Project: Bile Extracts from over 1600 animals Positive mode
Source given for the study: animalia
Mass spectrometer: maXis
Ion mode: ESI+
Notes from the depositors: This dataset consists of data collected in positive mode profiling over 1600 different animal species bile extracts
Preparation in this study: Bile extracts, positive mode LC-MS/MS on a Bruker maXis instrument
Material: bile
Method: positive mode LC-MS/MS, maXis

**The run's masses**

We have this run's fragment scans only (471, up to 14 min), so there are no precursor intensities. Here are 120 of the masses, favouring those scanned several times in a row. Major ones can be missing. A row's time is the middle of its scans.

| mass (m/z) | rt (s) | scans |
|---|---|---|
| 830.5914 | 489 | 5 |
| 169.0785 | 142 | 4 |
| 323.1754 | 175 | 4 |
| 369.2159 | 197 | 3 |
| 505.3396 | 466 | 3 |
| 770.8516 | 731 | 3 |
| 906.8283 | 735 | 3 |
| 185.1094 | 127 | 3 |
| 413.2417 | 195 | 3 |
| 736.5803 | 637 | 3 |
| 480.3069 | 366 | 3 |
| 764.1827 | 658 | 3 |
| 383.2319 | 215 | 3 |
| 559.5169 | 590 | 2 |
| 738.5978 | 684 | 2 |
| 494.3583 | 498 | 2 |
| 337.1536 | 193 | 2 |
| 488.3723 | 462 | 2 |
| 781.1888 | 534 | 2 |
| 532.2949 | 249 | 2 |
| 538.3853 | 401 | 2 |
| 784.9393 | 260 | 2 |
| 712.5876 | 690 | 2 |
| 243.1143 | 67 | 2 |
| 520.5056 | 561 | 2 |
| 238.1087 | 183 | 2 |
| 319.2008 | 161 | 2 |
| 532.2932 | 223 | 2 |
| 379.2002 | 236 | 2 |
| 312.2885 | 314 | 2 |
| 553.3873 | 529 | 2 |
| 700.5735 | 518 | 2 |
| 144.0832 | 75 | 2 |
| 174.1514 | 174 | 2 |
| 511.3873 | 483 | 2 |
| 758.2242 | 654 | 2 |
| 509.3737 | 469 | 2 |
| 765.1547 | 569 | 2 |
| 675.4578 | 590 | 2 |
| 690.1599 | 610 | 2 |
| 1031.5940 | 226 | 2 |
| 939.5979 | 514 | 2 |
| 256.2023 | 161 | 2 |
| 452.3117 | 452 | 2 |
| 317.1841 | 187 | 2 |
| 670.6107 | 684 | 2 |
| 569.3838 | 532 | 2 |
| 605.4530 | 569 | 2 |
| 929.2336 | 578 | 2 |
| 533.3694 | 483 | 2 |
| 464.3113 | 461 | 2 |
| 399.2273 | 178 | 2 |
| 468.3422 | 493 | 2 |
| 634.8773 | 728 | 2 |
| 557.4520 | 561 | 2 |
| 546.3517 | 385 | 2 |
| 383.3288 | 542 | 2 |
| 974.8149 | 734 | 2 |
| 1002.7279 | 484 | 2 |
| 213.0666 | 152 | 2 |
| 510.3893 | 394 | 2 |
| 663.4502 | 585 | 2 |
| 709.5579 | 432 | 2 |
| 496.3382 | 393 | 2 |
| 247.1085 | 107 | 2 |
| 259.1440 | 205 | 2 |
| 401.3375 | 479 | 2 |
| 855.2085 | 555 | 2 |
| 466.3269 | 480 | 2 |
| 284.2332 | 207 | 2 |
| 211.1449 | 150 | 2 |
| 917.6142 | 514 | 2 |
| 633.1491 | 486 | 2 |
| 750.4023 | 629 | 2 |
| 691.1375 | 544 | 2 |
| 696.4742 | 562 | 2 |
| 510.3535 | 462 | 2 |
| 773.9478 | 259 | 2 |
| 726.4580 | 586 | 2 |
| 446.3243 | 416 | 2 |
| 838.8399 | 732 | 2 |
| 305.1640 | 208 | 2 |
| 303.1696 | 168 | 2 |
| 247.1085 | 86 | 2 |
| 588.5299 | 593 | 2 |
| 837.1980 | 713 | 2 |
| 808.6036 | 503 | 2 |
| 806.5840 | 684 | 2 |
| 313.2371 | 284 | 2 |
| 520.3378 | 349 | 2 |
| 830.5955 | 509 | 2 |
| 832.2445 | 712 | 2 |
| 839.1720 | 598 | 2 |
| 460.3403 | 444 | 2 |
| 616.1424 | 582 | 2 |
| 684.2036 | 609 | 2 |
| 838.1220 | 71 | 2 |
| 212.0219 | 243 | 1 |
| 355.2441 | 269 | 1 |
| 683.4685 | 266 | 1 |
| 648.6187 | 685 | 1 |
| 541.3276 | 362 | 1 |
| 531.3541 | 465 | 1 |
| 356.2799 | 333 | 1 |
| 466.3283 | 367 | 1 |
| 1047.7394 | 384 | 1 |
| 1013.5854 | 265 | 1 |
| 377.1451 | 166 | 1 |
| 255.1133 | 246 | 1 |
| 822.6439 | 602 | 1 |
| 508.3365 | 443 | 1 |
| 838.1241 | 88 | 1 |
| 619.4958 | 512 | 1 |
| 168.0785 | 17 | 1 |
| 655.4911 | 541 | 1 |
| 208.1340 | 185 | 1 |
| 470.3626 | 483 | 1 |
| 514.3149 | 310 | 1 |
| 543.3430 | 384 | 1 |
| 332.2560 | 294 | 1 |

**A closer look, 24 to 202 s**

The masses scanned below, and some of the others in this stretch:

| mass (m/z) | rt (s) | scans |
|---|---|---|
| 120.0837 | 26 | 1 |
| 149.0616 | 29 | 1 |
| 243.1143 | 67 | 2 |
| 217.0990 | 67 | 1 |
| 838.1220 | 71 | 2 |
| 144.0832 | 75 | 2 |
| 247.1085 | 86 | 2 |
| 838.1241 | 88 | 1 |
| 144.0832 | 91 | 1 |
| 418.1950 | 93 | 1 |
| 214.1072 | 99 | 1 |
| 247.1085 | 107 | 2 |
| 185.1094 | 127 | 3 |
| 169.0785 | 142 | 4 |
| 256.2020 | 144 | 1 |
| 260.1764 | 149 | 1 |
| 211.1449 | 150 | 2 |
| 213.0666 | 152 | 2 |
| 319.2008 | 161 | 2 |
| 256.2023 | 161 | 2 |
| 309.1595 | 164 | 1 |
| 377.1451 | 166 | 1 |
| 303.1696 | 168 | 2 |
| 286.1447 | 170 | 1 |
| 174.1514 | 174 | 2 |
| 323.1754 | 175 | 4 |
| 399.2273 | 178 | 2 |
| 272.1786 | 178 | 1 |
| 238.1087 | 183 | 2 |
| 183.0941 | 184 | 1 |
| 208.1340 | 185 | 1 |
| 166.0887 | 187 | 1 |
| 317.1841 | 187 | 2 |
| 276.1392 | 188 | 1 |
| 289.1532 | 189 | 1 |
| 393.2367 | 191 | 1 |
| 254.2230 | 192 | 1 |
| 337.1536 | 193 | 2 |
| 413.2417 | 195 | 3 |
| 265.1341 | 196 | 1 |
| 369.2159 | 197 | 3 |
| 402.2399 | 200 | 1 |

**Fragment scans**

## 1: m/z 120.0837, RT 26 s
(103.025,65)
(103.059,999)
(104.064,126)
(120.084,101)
Losses from the precursor: NH3 to 103.059. Formula candidates: C5H14NS+, score 0.78. Top candidate: [M+H]+ of C5H13NS.

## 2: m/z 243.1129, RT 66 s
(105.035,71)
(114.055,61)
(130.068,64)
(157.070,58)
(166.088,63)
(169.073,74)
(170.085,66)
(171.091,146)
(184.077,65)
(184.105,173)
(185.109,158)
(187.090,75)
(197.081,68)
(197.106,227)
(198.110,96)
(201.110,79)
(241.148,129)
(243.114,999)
Tentative composition C14H15N2O2+.

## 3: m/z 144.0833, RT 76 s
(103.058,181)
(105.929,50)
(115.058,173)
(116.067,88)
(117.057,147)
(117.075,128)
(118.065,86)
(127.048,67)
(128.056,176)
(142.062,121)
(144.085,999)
Tentative composition C7H14NS+.

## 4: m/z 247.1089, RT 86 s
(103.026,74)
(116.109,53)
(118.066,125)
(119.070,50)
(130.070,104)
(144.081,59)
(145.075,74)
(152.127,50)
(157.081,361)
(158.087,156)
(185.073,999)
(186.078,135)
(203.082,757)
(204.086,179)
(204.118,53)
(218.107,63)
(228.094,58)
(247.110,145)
Losses from the precursor: C5H7NO3 to 118.066. Small ions: 118.066 C8H8N+, 116.109 C6H14NO+.

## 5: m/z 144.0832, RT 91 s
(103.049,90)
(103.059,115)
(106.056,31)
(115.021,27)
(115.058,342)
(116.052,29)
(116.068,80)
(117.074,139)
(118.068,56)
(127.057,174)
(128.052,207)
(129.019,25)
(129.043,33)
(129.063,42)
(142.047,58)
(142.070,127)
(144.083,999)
Losses from the precursor: NH3 to 127.057, HCN to 117.074. Formula candidates: C7H14NS+, score 0.92. Assuming C7H14NS+: fragments: 128.052 C6H10NS+, 127.057 C7H11S+, 118.068 C5H12NS+, 117.074 C6H13S+, 116.052 C5H10NS+, 115.058 C6H11S+.

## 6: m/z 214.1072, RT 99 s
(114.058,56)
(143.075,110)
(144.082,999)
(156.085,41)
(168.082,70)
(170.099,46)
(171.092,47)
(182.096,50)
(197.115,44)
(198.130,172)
Formula candidates: C10H16NO4+, score 0.21.

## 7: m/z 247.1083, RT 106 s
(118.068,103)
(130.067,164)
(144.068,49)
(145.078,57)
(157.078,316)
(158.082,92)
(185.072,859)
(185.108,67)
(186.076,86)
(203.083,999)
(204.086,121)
Tentative composition C13H15N2O3+.
Peak formulas, by exact mass: 203.083 C11H11N2O2+ (loss of C2H4O) | 185.108 C12H13N2+ (loss of CH2O3) | 185.072 C11H9N2O+ (loss of C2H6O2)

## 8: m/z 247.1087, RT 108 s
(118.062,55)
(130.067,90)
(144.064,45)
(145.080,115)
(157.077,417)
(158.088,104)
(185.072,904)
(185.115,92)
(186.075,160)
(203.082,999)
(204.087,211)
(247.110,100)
Formula candidates: C11H20O4P+, score 0.12; C13H15N2O3+, score 0.10.

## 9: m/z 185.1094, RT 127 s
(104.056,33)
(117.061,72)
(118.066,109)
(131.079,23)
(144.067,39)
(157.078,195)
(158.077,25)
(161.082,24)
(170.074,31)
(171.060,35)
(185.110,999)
Losses from the precursor: C2H4 to 157.078, 3 H2O to 131.079. Small ions: 118.066 C8H8N+.

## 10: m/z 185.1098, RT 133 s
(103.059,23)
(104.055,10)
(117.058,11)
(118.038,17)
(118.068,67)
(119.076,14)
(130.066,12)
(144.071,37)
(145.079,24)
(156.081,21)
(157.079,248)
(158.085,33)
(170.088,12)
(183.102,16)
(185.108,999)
Losses from the precursor: C2H4 to 157.079. Formula candidates: C9H17N2S+, score 0.76. Top candidate: [M+H]+ of C9H16N2S. Assuming C9H17N2S+: assigned ions: 157.079 C7H13N2S+, 145.079 C6H13N2S+, 118.068 C5H12NS+, 103.059 C5H11S+.

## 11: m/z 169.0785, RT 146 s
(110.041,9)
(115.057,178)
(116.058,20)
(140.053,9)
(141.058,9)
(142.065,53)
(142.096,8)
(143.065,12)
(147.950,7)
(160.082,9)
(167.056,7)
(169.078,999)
Formula candidates: C8H13N2S+, score 0.27.

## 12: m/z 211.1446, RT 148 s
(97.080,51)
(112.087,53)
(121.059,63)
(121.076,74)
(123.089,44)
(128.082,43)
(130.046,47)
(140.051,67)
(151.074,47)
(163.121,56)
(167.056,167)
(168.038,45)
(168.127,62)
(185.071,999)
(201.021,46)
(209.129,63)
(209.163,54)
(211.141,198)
Tentative composition C11H19N2O2+. A better scan would help confirm this. Some main peaks are unassigned, so the spectrum may be mixed.

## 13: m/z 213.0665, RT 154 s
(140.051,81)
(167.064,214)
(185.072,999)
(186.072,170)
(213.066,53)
C12H9N2O2+; most likely C12H8N2O2 as [M+H]+. No structure assigned. A better scan would help confirm this.
Candidates for C12H8N2O2 [M+H]+, with the chance of each: 9H-beta-carboline-3-carboxylic acid, O=C(O)c1cc2c3ccccc3nc-2c[nH]1 (11%) | 9H-pyrido[3,4-b]indole-3-carboxylic acid, O=C(O)c1cc2c(cn1)[nH]c1ccccc12 (4%) | other (85%)
Peak formulas, by exact mass: 213.066 precursor | 185.072 C11H9N2O+ (loss of CO) | 140.051 C10H6N+ (loss of C2H3NO2)

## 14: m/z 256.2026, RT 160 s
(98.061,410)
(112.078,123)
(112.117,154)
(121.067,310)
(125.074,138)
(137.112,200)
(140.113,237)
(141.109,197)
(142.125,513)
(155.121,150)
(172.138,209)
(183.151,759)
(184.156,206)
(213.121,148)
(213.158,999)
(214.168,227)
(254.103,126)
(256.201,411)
Unknown.

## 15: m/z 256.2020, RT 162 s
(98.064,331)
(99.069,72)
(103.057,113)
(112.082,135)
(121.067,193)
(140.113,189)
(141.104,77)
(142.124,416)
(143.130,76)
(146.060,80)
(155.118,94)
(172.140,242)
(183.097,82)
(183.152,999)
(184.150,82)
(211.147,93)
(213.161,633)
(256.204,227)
Small ions: 141.104 C7H13N2O+.

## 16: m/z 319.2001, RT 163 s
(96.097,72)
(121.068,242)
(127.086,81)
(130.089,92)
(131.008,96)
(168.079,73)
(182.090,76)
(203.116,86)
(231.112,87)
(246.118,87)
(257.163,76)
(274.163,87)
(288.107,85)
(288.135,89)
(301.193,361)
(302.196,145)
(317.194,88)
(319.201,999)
Losses from the precursor: H2O to 301.193.

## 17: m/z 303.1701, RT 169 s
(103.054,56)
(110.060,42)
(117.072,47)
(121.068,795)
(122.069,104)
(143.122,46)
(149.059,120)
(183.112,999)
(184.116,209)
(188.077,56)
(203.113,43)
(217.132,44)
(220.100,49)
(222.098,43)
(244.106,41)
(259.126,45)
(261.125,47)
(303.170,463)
Tentative composition C17H23N2O3+. Another ion of the same compound would help confirm this.
Peak formulas, by exact mass: 303.170 precursor | 261.125 C14H17N2O3+ (loss of C3H6) | 217.132 C13H17N2O+ (loss of C4H6O2) | 183.112 C9H15N2O2+ (loss of C8H8O) | 149.059 C9H9O2+ (loss of C8H14N2O) | 110.060 C6H8NO+ (loss of C11H15NO2) | 103.054 C8H7+

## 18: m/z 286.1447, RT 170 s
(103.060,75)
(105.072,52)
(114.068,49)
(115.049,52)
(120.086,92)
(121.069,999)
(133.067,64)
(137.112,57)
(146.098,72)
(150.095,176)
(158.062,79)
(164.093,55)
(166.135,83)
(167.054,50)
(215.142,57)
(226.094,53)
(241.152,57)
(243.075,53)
Tentative composition C17H20NO3+. A better scan would help confirm this. Some main peaks are unassigned, so the spectrum may be mixed.

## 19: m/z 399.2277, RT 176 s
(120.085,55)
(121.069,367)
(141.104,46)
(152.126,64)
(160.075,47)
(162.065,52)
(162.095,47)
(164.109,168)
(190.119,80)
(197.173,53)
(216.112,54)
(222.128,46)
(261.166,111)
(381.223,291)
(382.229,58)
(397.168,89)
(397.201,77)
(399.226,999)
Formula candidates: C20H35N2O4S+, score 0.21.

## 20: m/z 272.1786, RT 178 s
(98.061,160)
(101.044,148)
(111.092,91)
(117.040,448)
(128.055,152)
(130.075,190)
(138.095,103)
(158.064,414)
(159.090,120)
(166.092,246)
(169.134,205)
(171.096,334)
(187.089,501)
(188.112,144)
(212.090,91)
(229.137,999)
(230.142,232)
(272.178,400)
Small ions: 98.061 C5H8NO+.

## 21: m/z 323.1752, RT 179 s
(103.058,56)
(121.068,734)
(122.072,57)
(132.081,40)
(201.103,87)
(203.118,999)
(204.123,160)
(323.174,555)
Tentative composition C20H23N2O2+.
Peak formulas, by exact mass: 323.174 precursor | 203.118 C12H15N2O+ (loss of C8H8O) | 201.103 C12H13N2O+ (loss of C8H10O) | 132.081 C9H10N+ (loss of C11H13NO2)

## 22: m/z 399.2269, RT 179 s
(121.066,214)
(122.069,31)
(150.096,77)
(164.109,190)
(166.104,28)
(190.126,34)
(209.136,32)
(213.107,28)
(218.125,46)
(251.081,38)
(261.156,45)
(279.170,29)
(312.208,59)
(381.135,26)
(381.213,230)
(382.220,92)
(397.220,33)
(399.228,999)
No annotation.

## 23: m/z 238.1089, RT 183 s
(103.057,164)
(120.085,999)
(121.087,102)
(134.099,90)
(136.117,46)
Tentative composition C12H16NO4+. A better scan would help confirm this. Some main peaks are unassigned, so the spectrum may be mixed.

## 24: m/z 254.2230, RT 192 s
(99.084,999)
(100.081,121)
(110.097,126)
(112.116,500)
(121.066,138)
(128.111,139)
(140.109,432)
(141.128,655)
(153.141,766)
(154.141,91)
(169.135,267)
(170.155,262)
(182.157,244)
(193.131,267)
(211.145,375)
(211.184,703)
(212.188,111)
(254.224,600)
Small ions: 110.097 C7H12N+.

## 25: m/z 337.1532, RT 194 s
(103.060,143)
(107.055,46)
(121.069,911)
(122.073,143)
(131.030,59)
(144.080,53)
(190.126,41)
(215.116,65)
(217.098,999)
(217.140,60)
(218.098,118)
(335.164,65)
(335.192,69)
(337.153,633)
Tentative composition C20H21N2O3+.

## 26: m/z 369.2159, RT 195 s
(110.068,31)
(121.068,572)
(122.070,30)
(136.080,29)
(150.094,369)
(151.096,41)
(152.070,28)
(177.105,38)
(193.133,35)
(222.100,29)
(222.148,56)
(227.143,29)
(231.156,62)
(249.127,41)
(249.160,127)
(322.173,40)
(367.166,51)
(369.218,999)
Tentative composition C22H29N2O3+.

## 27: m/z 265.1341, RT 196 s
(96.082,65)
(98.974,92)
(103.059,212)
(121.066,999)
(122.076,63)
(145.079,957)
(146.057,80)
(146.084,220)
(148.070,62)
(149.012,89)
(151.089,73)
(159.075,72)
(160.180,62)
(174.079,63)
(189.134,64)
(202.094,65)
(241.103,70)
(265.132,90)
Small ions: 96.082 C6H10N+. Formula candidates: C14H21N2OS+, score 0.28.

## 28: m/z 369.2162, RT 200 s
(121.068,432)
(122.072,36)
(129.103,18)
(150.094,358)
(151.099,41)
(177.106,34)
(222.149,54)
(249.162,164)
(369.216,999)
Tentative composition C22H29N2O3+.

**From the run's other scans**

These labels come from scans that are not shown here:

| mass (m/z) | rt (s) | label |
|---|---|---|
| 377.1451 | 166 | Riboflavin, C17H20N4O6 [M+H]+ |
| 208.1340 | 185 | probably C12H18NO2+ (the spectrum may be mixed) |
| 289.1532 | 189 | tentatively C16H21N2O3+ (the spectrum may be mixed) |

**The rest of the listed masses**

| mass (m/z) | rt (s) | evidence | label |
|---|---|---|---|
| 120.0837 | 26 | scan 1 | unknown |
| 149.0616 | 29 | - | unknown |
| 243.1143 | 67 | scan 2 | tentatively C14H15N2O2+ |
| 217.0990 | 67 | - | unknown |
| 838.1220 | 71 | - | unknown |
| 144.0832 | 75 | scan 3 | tentatively C7H14NS+ |
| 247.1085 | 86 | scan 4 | unknown |
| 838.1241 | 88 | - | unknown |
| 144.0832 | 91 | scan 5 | unknown |
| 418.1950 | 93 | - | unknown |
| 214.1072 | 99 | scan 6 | unknown |
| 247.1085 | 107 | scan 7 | tentatively C13H15N2O3+ |
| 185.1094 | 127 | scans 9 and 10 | unknown |
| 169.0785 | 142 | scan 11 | unknown |
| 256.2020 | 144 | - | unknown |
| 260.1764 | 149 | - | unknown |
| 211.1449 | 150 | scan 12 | tentatively C11H19N2O2+ (the spectrum may be mixed) |
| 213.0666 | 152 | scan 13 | probably C12H8N2O2 [M+H]+ |
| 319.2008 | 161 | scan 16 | unknown |
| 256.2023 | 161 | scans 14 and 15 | unknown |
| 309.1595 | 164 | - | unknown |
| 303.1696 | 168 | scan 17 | tentatively C17H23N2O3+ |
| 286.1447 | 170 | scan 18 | tentatively C17H20NO3+ (the spectrum may be mixed) |
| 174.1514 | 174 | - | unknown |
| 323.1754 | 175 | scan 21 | tentatively C20H23N2O2+ |
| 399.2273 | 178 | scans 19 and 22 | unknown |
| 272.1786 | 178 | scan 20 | unknown |
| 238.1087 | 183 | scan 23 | tentatively C12H16NO4+ (the spectrum may be mixed) |
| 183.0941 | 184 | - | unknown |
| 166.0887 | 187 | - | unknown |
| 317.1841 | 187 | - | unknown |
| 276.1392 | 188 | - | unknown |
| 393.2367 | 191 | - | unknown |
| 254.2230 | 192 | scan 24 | unknown |
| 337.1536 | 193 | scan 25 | tentatively C20H21N2O3+ |
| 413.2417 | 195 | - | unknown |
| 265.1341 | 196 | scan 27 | unknown |
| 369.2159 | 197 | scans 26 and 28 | tentatively C22H29N2O3+ |
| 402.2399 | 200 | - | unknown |